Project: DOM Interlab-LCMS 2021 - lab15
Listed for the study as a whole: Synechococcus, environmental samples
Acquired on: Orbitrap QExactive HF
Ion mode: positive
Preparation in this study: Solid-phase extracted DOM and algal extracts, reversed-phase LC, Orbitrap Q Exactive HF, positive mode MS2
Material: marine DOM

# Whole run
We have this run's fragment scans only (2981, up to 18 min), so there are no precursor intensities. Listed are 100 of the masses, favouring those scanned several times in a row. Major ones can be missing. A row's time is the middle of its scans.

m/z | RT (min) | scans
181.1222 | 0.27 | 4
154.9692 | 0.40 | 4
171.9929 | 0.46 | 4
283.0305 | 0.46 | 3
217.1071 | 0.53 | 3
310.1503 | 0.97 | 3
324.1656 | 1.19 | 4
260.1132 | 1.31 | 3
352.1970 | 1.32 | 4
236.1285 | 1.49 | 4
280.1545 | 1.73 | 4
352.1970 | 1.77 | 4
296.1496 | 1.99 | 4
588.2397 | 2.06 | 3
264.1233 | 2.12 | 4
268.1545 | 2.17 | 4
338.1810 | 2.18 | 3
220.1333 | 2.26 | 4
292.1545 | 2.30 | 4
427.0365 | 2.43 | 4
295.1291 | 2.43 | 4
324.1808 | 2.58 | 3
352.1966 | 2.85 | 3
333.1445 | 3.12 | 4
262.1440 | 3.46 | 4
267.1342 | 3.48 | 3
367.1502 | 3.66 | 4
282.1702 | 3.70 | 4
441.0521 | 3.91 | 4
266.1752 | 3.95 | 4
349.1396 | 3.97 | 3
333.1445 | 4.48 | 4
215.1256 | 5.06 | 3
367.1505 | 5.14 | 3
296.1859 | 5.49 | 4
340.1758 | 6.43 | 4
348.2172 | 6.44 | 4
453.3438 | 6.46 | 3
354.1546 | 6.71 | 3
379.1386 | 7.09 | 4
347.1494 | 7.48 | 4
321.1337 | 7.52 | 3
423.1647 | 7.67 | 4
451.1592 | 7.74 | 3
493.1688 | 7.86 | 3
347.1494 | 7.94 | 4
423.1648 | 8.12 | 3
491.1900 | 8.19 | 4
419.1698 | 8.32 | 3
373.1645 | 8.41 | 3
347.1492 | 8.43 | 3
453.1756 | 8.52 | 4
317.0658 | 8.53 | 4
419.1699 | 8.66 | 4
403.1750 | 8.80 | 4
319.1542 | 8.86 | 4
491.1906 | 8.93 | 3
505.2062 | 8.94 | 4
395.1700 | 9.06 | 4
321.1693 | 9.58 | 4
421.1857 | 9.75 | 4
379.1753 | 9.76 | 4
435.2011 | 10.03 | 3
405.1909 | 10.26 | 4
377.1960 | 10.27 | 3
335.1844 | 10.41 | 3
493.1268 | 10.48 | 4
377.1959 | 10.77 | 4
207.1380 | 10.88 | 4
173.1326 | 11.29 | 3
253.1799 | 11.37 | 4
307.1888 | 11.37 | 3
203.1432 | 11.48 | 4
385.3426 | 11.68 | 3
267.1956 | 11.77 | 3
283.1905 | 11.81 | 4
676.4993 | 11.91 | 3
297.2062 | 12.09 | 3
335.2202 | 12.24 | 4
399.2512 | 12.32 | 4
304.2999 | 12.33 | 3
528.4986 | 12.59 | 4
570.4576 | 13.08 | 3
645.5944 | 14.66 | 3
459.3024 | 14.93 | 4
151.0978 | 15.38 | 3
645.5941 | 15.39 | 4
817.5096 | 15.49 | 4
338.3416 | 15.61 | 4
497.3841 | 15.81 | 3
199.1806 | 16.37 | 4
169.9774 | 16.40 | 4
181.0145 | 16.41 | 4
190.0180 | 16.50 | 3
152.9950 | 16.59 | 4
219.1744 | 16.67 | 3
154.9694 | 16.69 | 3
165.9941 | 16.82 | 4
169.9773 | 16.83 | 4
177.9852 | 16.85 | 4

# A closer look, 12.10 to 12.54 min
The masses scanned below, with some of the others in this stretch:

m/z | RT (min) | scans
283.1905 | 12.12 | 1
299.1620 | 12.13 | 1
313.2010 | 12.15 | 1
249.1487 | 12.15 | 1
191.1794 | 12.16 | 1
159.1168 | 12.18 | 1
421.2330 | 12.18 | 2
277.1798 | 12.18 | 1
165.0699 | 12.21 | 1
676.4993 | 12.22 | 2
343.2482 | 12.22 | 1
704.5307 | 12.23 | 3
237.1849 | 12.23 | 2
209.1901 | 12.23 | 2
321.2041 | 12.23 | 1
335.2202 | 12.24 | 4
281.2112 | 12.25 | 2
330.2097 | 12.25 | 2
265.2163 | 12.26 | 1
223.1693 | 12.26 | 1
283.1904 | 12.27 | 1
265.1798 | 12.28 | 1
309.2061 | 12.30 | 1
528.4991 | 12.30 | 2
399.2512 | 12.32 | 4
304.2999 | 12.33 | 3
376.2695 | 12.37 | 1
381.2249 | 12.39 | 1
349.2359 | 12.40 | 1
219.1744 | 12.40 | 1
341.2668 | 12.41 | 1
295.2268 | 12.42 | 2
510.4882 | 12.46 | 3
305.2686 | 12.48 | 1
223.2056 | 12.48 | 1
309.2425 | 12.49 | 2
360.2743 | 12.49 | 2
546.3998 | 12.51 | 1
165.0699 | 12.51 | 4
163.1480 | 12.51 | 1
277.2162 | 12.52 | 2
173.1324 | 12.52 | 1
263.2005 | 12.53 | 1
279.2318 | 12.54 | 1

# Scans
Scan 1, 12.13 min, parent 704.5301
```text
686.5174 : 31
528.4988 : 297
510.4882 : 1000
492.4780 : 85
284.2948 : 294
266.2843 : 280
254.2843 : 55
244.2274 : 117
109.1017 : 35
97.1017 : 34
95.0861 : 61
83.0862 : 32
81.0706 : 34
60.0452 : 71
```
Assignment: Tentatively Alpha-Galactouronosylceramide II, CCCCCCCCCCCCCCCC(O)C(COC1OC(C(=O)O)C(O)C(O)C1O)NC(=O)C(O)CCCCCCCCCCCC or a related isomer (C38H73NO10, [M+H]+). Likely class: Sphingolipids.
Assigned peaks:
- 528.4988 C32H66NO4+ loss of C6H8O6
- 510.4882 C32H64NO3+ loss of C6H10O7
- 492.4780 C32H62NO2+
- 284.2948 C18H38NO+
- 266.2843 C18H36N+
- 254.2843 C17H36N+
- 244.2274 C14H30NO2+
- 95.0861 C7H11+
- 60.0452 C2H6NO+

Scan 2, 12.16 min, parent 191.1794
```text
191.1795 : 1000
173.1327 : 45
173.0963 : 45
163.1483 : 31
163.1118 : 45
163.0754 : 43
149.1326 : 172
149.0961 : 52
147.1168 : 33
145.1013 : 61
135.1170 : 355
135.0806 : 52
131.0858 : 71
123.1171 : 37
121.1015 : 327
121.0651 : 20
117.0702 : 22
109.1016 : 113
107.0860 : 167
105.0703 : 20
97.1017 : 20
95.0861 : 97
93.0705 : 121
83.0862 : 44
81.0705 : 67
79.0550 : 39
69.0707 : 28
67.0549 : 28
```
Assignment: The ion is C14H23+.
Assigned peaks:
- 191.1795 precursor
- 163.1483 C12H19+ loss of C2H4
- 149.1326 C11H17+ loss of C3H6
- 147.1168 C11H15+ loss of C3H8
- 135.1170 C10H15+ loss of C4H8
- 123.1171 C9H15+ loss of C5H8
- 121.1015 C9H13+ loss of C5H10
- 109.1016 C8H13+ loss of C6H10
- 107.0860 C8H11+ loss of C6H12
- 105.0703 C8H9+ loss of C6H14
- 97.1017 C7H13+ loss of C7H10
- 95.0861 C7H11+ loss of C7H12
- 93.0705 C7H9+ loss of C7H14
- 83.0862 C6H11+ loss of C8H12
- 81.0705 C6H9+ loss of C8H14
- 79.0550 C6H7+ loss of C8H16
- 69.0707 C5H9+ loss of C9H14
- 67.0549 C5H7+ loss of C9H16

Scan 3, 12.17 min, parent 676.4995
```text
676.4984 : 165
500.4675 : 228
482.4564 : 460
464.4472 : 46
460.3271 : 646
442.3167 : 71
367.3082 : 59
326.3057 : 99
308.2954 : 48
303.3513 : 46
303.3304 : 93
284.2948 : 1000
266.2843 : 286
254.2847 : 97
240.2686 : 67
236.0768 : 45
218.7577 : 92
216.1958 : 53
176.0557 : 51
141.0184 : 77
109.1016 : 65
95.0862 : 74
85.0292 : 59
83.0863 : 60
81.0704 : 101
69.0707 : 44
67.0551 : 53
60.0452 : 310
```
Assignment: Ion C36H70NO10+, likely [M+H]+ of C36H69NO10; structure open.
Assigned peaks:
- 676.4984 precursor
- 500.4675 C30H62NO4+ loss of C6H8O6
- 482.4564 C30H60NO3+ loss of C6H10O7
- 464.4472 C30H58NO2+
- 460.3271 C24H46NO7+
- 442.3167 C24H44NO6+
- 326.3057 C20H40NO2+
- 308.2954 C20H38NO+
- 284.2948 C18H38NO+
- 266.2843 C18H36N+
- 254.2847 C17H36N+
- 240.2686 C16H34N+
- 236.0768 C8H14NO7+
- 216.1958 C12H26NO2+
- 176.0557 C6H10NO5+
- 141.0184 C6H5O4+
- 109.1016 C8H13+
- 95.0862 C7H11+
- 85.0292 C4H5O2+
- 83.0863 C6H11+
- 81.0704 C6H9+
- 69.0707 C5H9+
- 67.0551 C5H7+
- 60.0452 C2H6NO+

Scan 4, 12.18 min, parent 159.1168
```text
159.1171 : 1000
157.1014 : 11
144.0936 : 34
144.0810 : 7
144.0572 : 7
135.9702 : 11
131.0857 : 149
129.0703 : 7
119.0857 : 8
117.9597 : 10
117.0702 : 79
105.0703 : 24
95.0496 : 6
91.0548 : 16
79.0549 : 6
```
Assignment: The ion is C12H15+.
Assigned peaks:
- 159.1171 precursor
- 144.0936 C11H12+•
- 131.0857 C10H11+ loss of C2H4
- 129.0703 C10H9+ loss of C2H6
- 119.0857 C9H11+ loss of C3H4
- 117.0702 C9H9+ loss of C3H6
- 105.0703 C8H9+ loss of C4H6
- 91.0548 C7H7+ loss of C5H8
- 79.0549 C6H7+ loss of C6H8

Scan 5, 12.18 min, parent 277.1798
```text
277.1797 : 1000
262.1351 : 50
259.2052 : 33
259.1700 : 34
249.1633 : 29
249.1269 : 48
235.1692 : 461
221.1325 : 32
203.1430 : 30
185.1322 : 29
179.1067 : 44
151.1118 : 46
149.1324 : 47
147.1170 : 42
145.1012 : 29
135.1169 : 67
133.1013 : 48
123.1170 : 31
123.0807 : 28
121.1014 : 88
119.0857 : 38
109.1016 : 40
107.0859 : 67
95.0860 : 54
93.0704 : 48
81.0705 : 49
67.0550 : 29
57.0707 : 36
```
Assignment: The ion is C17H25O3+.
Assigned peaks:
- 277.1797 precursor
- 259.1700 C17H23O2+ loss of H2O
- 235.1692 C15H23O2+ loss of C2H2O
- 203.1430 C14H19O+ loss of C3H6O2
- 179.1067 C11H15O2+ loss of C6H10O
- 151.1118 C10H15O+ loss of C7H10O2
- 149.1324 C11H17+ loss of C6H8O3
- 147.1170 C11H15+ loss of C6H10O3
- 145.1012 C11H13+ loss of C6H12O3
- 135.1169 C10H15+ loss of C7H10O3
- 133.1013 C10H13+ loss of C7H12O3
- 123.1170 C9H15+ loss of C8H10O3
- 123.0807 C8H11O+ loss of C9H14O2
- 121.1014 C9H13+ loss of C8H12O3
- 119.0857 C9H11+ loss of C8H14O3
- 109.1016 C8H13+ loss of C9H12O3
- 107.0859 C8H11+ loss of C9H14O3
- 95.0860 C7H11+ loss of C10H14O3
- 93.0704 C7H9+ loss of C10H16O3
- 81.0705 C6H9+ loss of C11H16O3
- 67.0550 C5H7+
- 57.0707 C4H9+

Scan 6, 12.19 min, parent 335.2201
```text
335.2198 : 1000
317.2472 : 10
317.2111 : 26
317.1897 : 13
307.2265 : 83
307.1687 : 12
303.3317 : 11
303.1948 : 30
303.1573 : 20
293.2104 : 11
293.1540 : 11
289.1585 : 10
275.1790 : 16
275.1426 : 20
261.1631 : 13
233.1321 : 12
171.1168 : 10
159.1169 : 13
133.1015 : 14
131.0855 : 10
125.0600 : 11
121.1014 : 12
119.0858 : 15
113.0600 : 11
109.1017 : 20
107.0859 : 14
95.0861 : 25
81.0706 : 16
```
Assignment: Tentative composition C18H32NaO4+.
Assigned peaks:
- 335.2198 precursor
- 317.2111 C18H30NaO3+ loss of H2O
- 307.2265 C17H32NaO3+ loss of CO
- 303.1948 C17H28NaO3+ loss of CH4O
- 293.2104 C16H30NaO3+ loss of C2H2O
- 171.1168 C13H15+
- 159.1169 C12H15+
- 133.1015 C10H13+
- 131.0855 C10H11+
- 125.0600 C7H9O2+
- 121.1014 C9H13+
- 119.0858 C9H11+
- 113.0600 C6H9O2+
- 109.1017 C8H13+
- 107.0859 C8H11+
- 95.0861 C7H11+
- 81.0706 C6H9+

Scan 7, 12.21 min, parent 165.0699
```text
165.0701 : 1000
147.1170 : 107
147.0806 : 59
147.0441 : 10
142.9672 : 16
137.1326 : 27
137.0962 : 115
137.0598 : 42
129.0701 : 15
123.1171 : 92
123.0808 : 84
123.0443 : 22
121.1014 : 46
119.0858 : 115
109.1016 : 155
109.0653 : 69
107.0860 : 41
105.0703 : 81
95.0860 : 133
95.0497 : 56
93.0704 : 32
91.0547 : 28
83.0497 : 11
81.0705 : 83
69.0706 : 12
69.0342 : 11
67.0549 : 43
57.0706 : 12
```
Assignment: Small ions: 91.0547 C7H7+, 69.0706 C5H9+, 57.0706 C4H9+. Possible markers: 91.0547 (benzyl or tropylium). No formula scored well. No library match.

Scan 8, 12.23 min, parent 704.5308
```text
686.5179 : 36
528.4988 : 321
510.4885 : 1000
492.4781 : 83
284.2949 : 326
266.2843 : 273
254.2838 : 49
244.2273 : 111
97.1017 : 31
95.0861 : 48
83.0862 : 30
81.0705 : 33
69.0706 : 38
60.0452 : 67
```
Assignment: Tentatively Alpha-Galactouronosylceramide II, CCCCCCCCCCCCCCCC(O)C(COC1OC(C(=O)O)C(O)C(O)C1O)NC(=O)C(O)CCCCCCCCCCCC or a related isomer (C38H73NO10, [M+H]+). Likely class: Sphingolipids.
Assigned peaks:
- 528.4988 C32H66NO4+ loss of C6H8O6
- 510.4885 C32H64NO3+ loss of C6H10O7
- 492.4781 C32H62NO2+
- 284.2949 C18H38NO+
- 266.2843 C18H36N+
- 244.2273 C14H30NO2+
- 95.0861 C7H11+
- 60.0452 C2H6NO+

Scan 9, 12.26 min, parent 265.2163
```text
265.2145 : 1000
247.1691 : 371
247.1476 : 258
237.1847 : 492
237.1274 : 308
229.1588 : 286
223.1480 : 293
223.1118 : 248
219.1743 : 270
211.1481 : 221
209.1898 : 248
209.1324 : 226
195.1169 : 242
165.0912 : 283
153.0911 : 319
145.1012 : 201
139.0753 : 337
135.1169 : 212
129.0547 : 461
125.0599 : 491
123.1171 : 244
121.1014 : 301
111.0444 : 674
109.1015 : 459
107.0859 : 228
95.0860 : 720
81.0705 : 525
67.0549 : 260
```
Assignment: The ion is C17H29O2+.
Assigned peaks:
- 265.2145 precursor
- 237.1847 C15H25O2+ loss of C2H4
- 219.1743 C15H23O+ loss of C2H6O
- 209.1898 C14H25O+ loss of C3H4O
- 165.0912 C10H13O2+ loss of C7H16
- 153.0911 C9H13O2+ loss of C8H16
- 145.1012 C11H13+
- 139.0753 C8H11O2+ loss of C9H18
- 135.1169 C10H15+ loss of C7H14O2
- 125.0599 C7H9O2+ loss of C10H20
- 123.1171 C9H15+ loss of C8H14O2
- 121.1014 C9H13+ loss of C8H16O2
- 111.0444 C6H7O2+ loss of C11H22
- 109.1015 C8H13+ loss of C9H16O2
- 107.0859 C8H11+ loss of C9H18O2
- 95.0860 C7H11+ loss of C10H18O2
- 81.0705 C6H9+ loss of C11H20O2
- 67.0549 C5H7+ loss of C12H22O2

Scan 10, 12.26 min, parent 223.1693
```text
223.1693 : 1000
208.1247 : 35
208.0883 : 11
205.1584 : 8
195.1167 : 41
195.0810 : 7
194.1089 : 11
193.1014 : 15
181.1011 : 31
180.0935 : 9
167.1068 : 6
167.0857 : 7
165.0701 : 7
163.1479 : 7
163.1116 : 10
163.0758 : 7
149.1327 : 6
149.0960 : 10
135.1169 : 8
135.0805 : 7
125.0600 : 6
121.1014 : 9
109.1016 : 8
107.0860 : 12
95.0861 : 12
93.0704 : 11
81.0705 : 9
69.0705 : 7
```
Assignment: Tentative composition C14H23O2+.

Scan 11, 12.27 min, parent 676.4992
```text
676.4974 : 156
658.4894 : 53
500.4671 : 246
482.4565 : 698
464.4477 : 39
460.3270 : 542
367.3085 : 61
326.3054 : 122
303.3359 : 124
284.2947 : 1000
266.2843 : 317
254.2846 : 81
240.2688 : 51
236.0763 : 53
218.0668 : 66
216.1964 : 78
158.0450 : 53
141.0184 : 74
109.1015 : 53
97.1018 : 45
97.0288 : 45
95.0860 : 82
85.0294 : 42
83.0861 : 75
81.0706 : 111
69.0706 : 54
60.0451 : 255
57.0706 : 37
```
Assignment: Ion C36H70NO10+, likely [M+H]+ of C36H69NO10; structure open.
Assigned peaks:
- 676.4974 precursor
- 658.4894 C36H68NO9+ loss of H2O
- 500.4671 C30H62NO4+ loss of C6H8O6
- 482.4565 C30H60NO3+ loss of C6H10O7
- 460.3270 C24H46NO7+
- 326.3054 C20H40NO2+
- 284.2947 C18H38NO+
- 266.2843 C18H36N+
- 254.2846 C17H36N+
- 240.2688 C16H34N+
- 236.0763 C8H14NO7+
- 218.0668 C8H12NO6+
- 216.1964 C12H26NO2+
- 158.0450 C6H8NO4+
- 141.0184 C6H5O4+
- 109.1015 C8H13+
- 97.1018 C7H13+
- 97.0288 C5H5O2+
- 95.0860 C7H11+
- 85.0294 C4H5O2+
- 83.0861 C6H11+
- 81.0706 C6H9+
- 69.0706 C5H9+
- 60.0451 C2H6NO+

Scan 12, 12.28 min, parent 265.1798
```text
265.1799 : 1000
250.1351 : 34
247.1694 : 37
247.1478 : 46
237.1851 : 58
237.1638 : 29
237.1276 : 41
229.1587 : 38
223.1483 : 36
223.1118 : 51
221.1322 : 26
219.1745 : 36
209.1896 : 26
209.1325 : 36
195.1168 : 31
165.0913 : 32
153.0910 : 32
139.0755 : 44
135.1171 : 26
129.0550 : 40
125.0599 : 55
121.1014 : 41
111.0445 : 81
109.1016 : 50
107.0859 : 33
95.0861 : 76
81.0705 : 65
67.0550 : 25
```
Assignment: Tentative composition C16H25O3+.
Assigned peaks:
- 265.1799 precursor
- 247.1694 C16H23O2+ loss of H2O
- 237.1851 C15H25O2+ loss of CO
- 229.1587 C16H21O+ loss of 2 H2O
- 219.1745 C15H23O+ loss of CH2O2
- 195.1168 C15H15+
- 165.0913 C10H13O2+ loss of C6H12O
- 153.0910 C9H13O2+ loss of C7H12O
- 139.0755 C8H11O2+ loss of C8H14O
- 135.1171 C10H15+ loss of C6H10O3
- 129.0550 C6H9O3+ loss of C10H16
- 125.0599 C7H9O2+ loss of C9H16O
- 121.1014 C9H13+ loss of C7H12O3
- 111.0445 C6H7O2+ loss of C10H18O
- 109.1016 C8H13+ loss of C8H12O3
- 107.0859 C8H11+ loss of C8H14O3
- 95.0861 C7H11+ loss of C9H14O3
- 81.0705 C6H9+ loss of C10H16O3
- 67.0550 C5H7+ loss of C11H18O3

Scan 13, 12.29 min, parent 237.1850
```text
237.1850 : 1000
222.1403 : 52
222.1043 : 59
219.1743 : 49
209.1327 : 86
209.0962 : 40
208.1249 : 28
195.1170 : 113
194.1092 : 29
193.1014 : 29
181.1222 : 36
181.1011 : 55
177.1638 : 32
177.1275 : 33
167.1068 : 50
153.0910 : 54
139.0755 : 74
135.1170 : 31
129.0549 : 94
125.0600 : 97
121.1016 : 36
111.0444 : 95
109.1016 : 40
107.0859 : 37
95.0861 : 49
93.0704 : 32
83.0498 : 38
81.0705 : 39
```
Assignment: The ion is C15H25O2+.
Assigned peaks:
- 237.1850 precursor
- 219.1743 C15H23O+ loss of H2O
- 181.1222 C11H17O2+ loss of C4H8
- 177.1638 C13H21+ loss of C2H4O2
- 177.1275 C12H17O+ loss of C3H8O
- 167.1068 C10H15O2+ loss of C5H10
- 153.0910 C9H13O2+ loss of C6H12
- 139.0755 C8H11O2+ loss of C7H14
- 135.1170 C10H15+ loss of C5H10O2
- 125.0600 C7H9O2+ loss of C8H16
- 121.1016 C9H13+ loss of C6H12O2
- 111.0444 C6H7O2+ loss of C9H18
- 109.1016 C8H13+ loss of C7H12O2
- 107.0859 C8H11+ loss of C7H14O2
- 95.0861 C7H11+ loss of C8H14O2
- 93.0704 C7H9+ loss of C8H16O2
- 83.0498 C5H7O+ loss of C10H18O
- 81.0705 C6H9+ loss of C9H16O2

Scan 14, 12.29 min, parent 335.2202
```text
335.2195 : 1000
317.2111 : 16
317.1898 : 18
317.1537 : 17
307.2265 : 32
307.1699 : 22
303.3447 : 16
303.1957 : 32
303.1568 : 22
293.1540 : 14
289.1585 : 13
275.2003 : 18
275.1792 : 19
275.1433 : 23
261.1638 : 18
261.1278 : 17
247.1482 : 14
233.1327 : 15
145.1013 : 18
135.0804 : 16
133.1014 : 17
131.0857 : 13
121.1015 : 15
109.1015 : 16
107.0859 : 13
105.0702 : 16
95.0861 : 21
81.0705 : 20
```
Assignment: Tentative composition C18H32NaO4+.
Assigned peaks:
- 335.2195 precursor
- 317.2111 C18H30NaO3+ loss of H2O
- 307.2265 C17H32NaO3+ loss of CO
- 303.1957 C17H28NaO3+ loss of CH4O
- 275.2003 C16H28NaO2+ loss of C2H4O2
- 145.1013 C11H13+
- 135.0804 C9H11O+
- 133.1014 C10H13+
- 131.0857 C10H11+
- 121.1015 C9H13+
- 109.1015 C8H13+
- 107.0859 C8H11+
- 105.0702 C8H9+
- 95.0861 C7H11+
- 81.0705 C6H9+

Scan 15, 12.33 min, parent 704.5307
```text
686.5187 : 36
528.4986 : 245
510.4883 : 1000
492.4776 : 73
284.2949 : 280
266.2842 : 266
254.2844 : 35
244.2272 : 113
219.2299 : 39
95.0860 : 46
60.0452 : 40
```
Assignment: Tentatively Alpha-Galactouronosylceramide II, CCCCCCCCCCCCCCCC(O)C(COC1OC(C(=O)O)C(O)C(O)C1O)NC(=O)C(O)CCCCCCCCCCCC or a related isomer (C38H73NO10, [M+H]+). Likely class: Sphingolipids.
Assigned peaks:
- 528.4986 C32H66NO4+ loss of C6H8O6
- 510.4883 C32H64NO3+ loss of C6H10O7
- 492.4776 C32H62NO2+
- 284.2949 C18H38NO+
- 266.2842 C18H36N+
- 244.2272 C14H30NO2+
- 95.0860 C7H11+

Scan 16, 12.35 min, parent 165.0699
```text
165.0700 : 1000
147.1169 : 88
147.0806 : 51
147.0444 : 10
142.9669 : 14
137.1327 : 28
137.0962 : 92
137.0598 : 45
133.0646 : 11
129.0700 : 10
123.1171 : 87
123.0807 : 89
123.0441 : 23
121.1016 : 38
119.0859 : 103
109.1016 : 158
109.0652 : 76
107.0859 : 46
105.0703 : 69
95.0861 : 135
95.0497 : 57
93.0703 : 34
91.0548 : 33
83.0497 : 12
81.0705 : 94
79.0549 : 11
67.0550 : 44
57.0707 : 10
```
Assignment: Small ions: 91.0548 C7H7+, 57.0707 C4H9+. Possible markers: 91.0548 (benzyl or tropylium). No formula scored well. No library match.

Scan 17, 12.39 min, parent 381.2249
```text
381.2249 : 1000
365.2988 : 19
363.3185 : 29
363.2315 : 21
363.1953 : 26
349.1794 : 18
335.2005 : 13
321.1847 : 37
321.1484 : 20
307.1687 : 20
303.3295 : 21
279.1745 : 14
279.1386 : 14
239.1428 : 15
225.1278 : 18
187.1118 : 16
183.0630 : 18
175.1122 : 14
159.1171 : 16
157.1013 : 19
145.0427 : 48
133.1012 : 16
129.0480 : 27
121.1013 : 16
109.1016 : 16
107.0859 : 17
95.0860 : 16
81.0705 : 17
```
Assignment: Small ions: 159.1171 C12H15+, 157.1013 C12H13+, 133.1012 C10H13+, 121.1013 C9H13+, 109.1016 C8H13+, 107.0859 C8H11+, 95.0860 C7H11+, 81.0705 C6H9+. No formula scored well. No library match.

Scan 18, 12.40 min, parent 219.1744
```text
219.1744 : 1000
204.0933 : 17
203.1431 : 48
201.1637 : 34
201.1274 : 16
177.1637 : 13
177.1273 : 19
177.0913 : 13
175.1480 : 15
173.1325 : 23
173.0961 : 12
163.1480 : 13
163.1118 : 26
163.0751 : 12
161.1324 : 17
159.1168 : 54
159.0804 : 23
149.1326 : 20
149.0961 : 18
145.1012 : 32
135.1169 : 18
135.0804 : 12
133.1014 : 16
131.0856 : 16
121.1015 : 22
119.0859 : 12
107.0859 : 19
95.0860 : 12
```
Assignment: The ion is C15H23O+.
Assigned peaks:
- 219.1744 precursor
- 203.1431 C14H19O+ loss of CH4
- 201.1637 C15H21+ loss of H2O
- 177.1637 C13H21+ loss of C2H2O
- 177.1273 C12H17O+ loss of C3H6
- 175.1480 C13H19+ loss of C2H4O
- 173.1325 C13H17+ loss of C2H6O
- 163.1480 C12H19+ loss of C3H4O
- 163.1118 C11H15O+ loss of C4H8
- 161.1324 C12H17+ loss of C3H6O
- 159.1168 C12H15+ loss of C3H8O
- 149.1326 C11H17+ loss of C4H6O
- 149.0961 C10H13O+ loss of C5H10
- 145.1012 C11H13+ loss of C4H10O
- 135.1169 C10H15+ loss of C5H8O
- 135.0804 C9H11O+ loss of C6H12
- 133.1014 C10H13+ loss of C5H10O
- 131.0856 C10H11+ loss of C5H12O
- 121.1015 C9H13+ loss of C6H10O
- 119.0859 C9H11+ loss of C6H12O
- 107.0859 C8H11+ loss of C7H12O
- 95.0860 C7H11+ loss of C8H12O

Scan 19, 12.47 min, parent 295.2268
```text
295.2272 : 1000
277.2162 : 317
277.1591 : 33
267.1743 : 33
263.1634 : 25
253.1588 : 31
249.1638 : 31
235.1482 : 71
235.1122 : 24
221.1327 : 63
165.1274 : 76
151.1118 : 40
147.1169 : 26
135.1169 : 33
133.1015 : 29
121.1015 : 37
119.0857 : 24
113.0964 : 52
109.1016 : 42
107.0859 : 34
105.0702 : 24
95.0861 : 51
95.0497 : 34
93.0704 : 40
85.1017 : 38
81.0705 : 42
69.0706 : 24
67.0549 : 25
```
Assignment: The ion is C18H31O3+.
Assigned peaks:
- 295.2272 precursor
- 277.2162 C18H29O2+ loss of H2O
- 165.1274 C11H17O+ loss of C7H14O2
- 151.1118 C10H15O+ loss of C8H16O2
- 147.1169 C11H15+ loss of C7H16O3
- 135.1169 C10H15+ loss of C8H16O3
- 133.1015 C10H13+ loss of C8H18O3
- 121.1015 C9H13+ loss of C9H18O3
- 119.0857 C9H11+ loss of C9H20O3
- 113.0964 C7H13O+ loss of C11H18O2
- 109.1016 C8H13+ loss of C10H18O3
- 107.0859 C8H11+ loss of C10H20O3
- 105.0702 C8H9+ loss of C10H22O3
- 95.0861 C7H11+
- 95.0497 C6H7O+
- 93.0704 C7H9+
- 85.1017 C6H13+
- 81.0705 C6H9+
- 69.0706 C5H9+
- 67.0549 C5H7+

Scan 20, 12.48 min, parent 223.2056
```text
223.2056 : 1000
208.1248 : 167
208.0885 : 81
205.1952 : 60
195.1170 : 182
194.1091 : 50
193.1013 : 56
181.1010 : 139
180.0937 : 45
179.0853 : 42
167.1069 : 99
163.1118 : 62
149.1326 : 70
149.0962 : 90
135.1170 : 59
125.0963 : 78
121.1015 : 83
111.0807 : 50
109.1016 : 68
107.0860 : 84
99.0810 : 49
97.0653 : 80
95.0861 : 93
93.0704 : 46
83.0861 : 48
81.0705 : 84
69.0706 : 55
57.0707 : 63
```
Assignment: The ion is C15H27O+.
Possible structures for C15H26O [M+H]+ (probability):
- Bisabolol, CC(C)=CCCC(C)(O)C1CC=C(C)CC1 (0.24)
- none of these (0.76)
Assigned peaks:
- 223.2056 precursor
- 205.1952 C15H25+ loss of H2O
- 149.1326 C11H17+ loss of C4H10O
- 135.1170 C10H15+ loss of C5H12O
- 125.0963 C8H13O+ loss of C7H14
- 121.1015 C9H13+ loss of C6H14O
- 111.0807 C7H11O+ loss of C8H16
- 109.1016 C8H13+ loss of C7H14O
- 107.0860 C8H11+ loss of C7H16O
- 99.0810 C6H11O+ loss of C9H16
- 97.0653 C6H9O+ loss of C9H18
- 95.0861 C7H11+ loss of C8H16O
- 93.0704 C7H9+ loss of C8H18O
- 83.0861 C6H11+ loss of C9H16O
- 81.0705 C6H9+ loss of C9H18O
- 69.0706 C5H9+ loss of C10H18O
- 57.0707 C4H9+ loss of C11H18O

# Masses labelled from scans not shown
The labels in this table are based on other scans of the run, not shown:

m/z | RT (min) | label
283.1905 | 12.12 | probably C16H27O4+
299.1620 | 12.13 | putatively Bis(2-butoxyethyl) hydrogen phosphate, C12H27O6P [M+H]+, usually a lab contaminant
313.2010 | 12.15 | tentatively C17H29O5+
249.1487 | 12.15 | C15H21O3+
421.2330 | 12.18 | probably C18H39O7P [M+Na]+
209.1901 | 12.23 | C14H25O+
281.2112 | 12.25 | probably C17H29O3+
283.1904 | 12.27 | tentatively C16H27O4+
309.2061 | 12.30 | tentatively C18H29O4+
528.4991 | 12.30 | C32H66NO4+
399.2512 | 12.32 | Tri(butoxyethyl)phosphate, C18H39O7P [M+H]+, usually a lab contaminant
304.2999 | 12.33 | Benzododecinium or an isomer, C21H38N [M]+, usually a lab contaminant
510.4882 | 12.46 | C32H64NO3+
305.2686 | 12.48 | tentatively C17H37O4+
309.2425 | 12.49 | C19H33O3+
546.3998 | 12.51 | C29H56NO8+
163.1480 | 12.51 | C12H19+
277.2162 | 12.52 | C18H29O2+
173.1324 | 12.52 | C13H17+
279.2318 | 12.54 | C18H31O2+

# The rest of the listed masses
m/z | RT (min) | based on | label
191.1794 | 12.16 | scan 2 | C14H23+
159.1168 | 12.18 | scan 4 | C12H15+
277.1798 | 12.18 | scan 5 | C17H25O3+
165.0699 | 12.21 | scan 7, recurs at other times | unlabelled (perhaps background, or a peak's tail)
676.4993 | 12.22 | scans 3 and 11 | probably C36H69NO10 [M+H]+
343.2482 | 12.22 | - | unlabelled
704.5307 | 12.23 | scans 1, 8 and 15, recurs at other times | tentatively Alpha-Galactouronosylceramide II or an isomer, C38H73NO10 [M+H]+ (perhaps background, or a peak's tail)
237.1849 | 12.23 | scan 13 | C15H25O2+
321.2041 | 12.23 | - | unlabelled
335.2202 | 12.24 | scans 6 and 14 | tentatively C18H32NaO4+
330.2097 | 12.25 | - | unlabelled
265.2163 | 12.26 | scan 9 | C17H29O2+
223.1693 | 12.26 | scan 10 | tentatively C14H23O2+
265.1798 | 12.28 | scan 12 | tentatively C16H25O3+
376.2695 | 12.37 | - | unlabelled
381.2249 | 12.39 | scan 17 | unlabelled
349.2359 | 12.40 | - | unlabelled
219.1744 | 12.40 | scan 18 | C15H23O+
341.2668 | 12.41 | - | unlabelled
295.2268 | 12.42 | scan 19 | C18H31O3+
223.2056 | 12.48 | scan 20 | C15H27O+
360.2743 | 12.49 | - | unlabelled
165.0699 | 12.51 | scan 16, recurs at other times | unlabelled (perhaps background, or a peak's tail)
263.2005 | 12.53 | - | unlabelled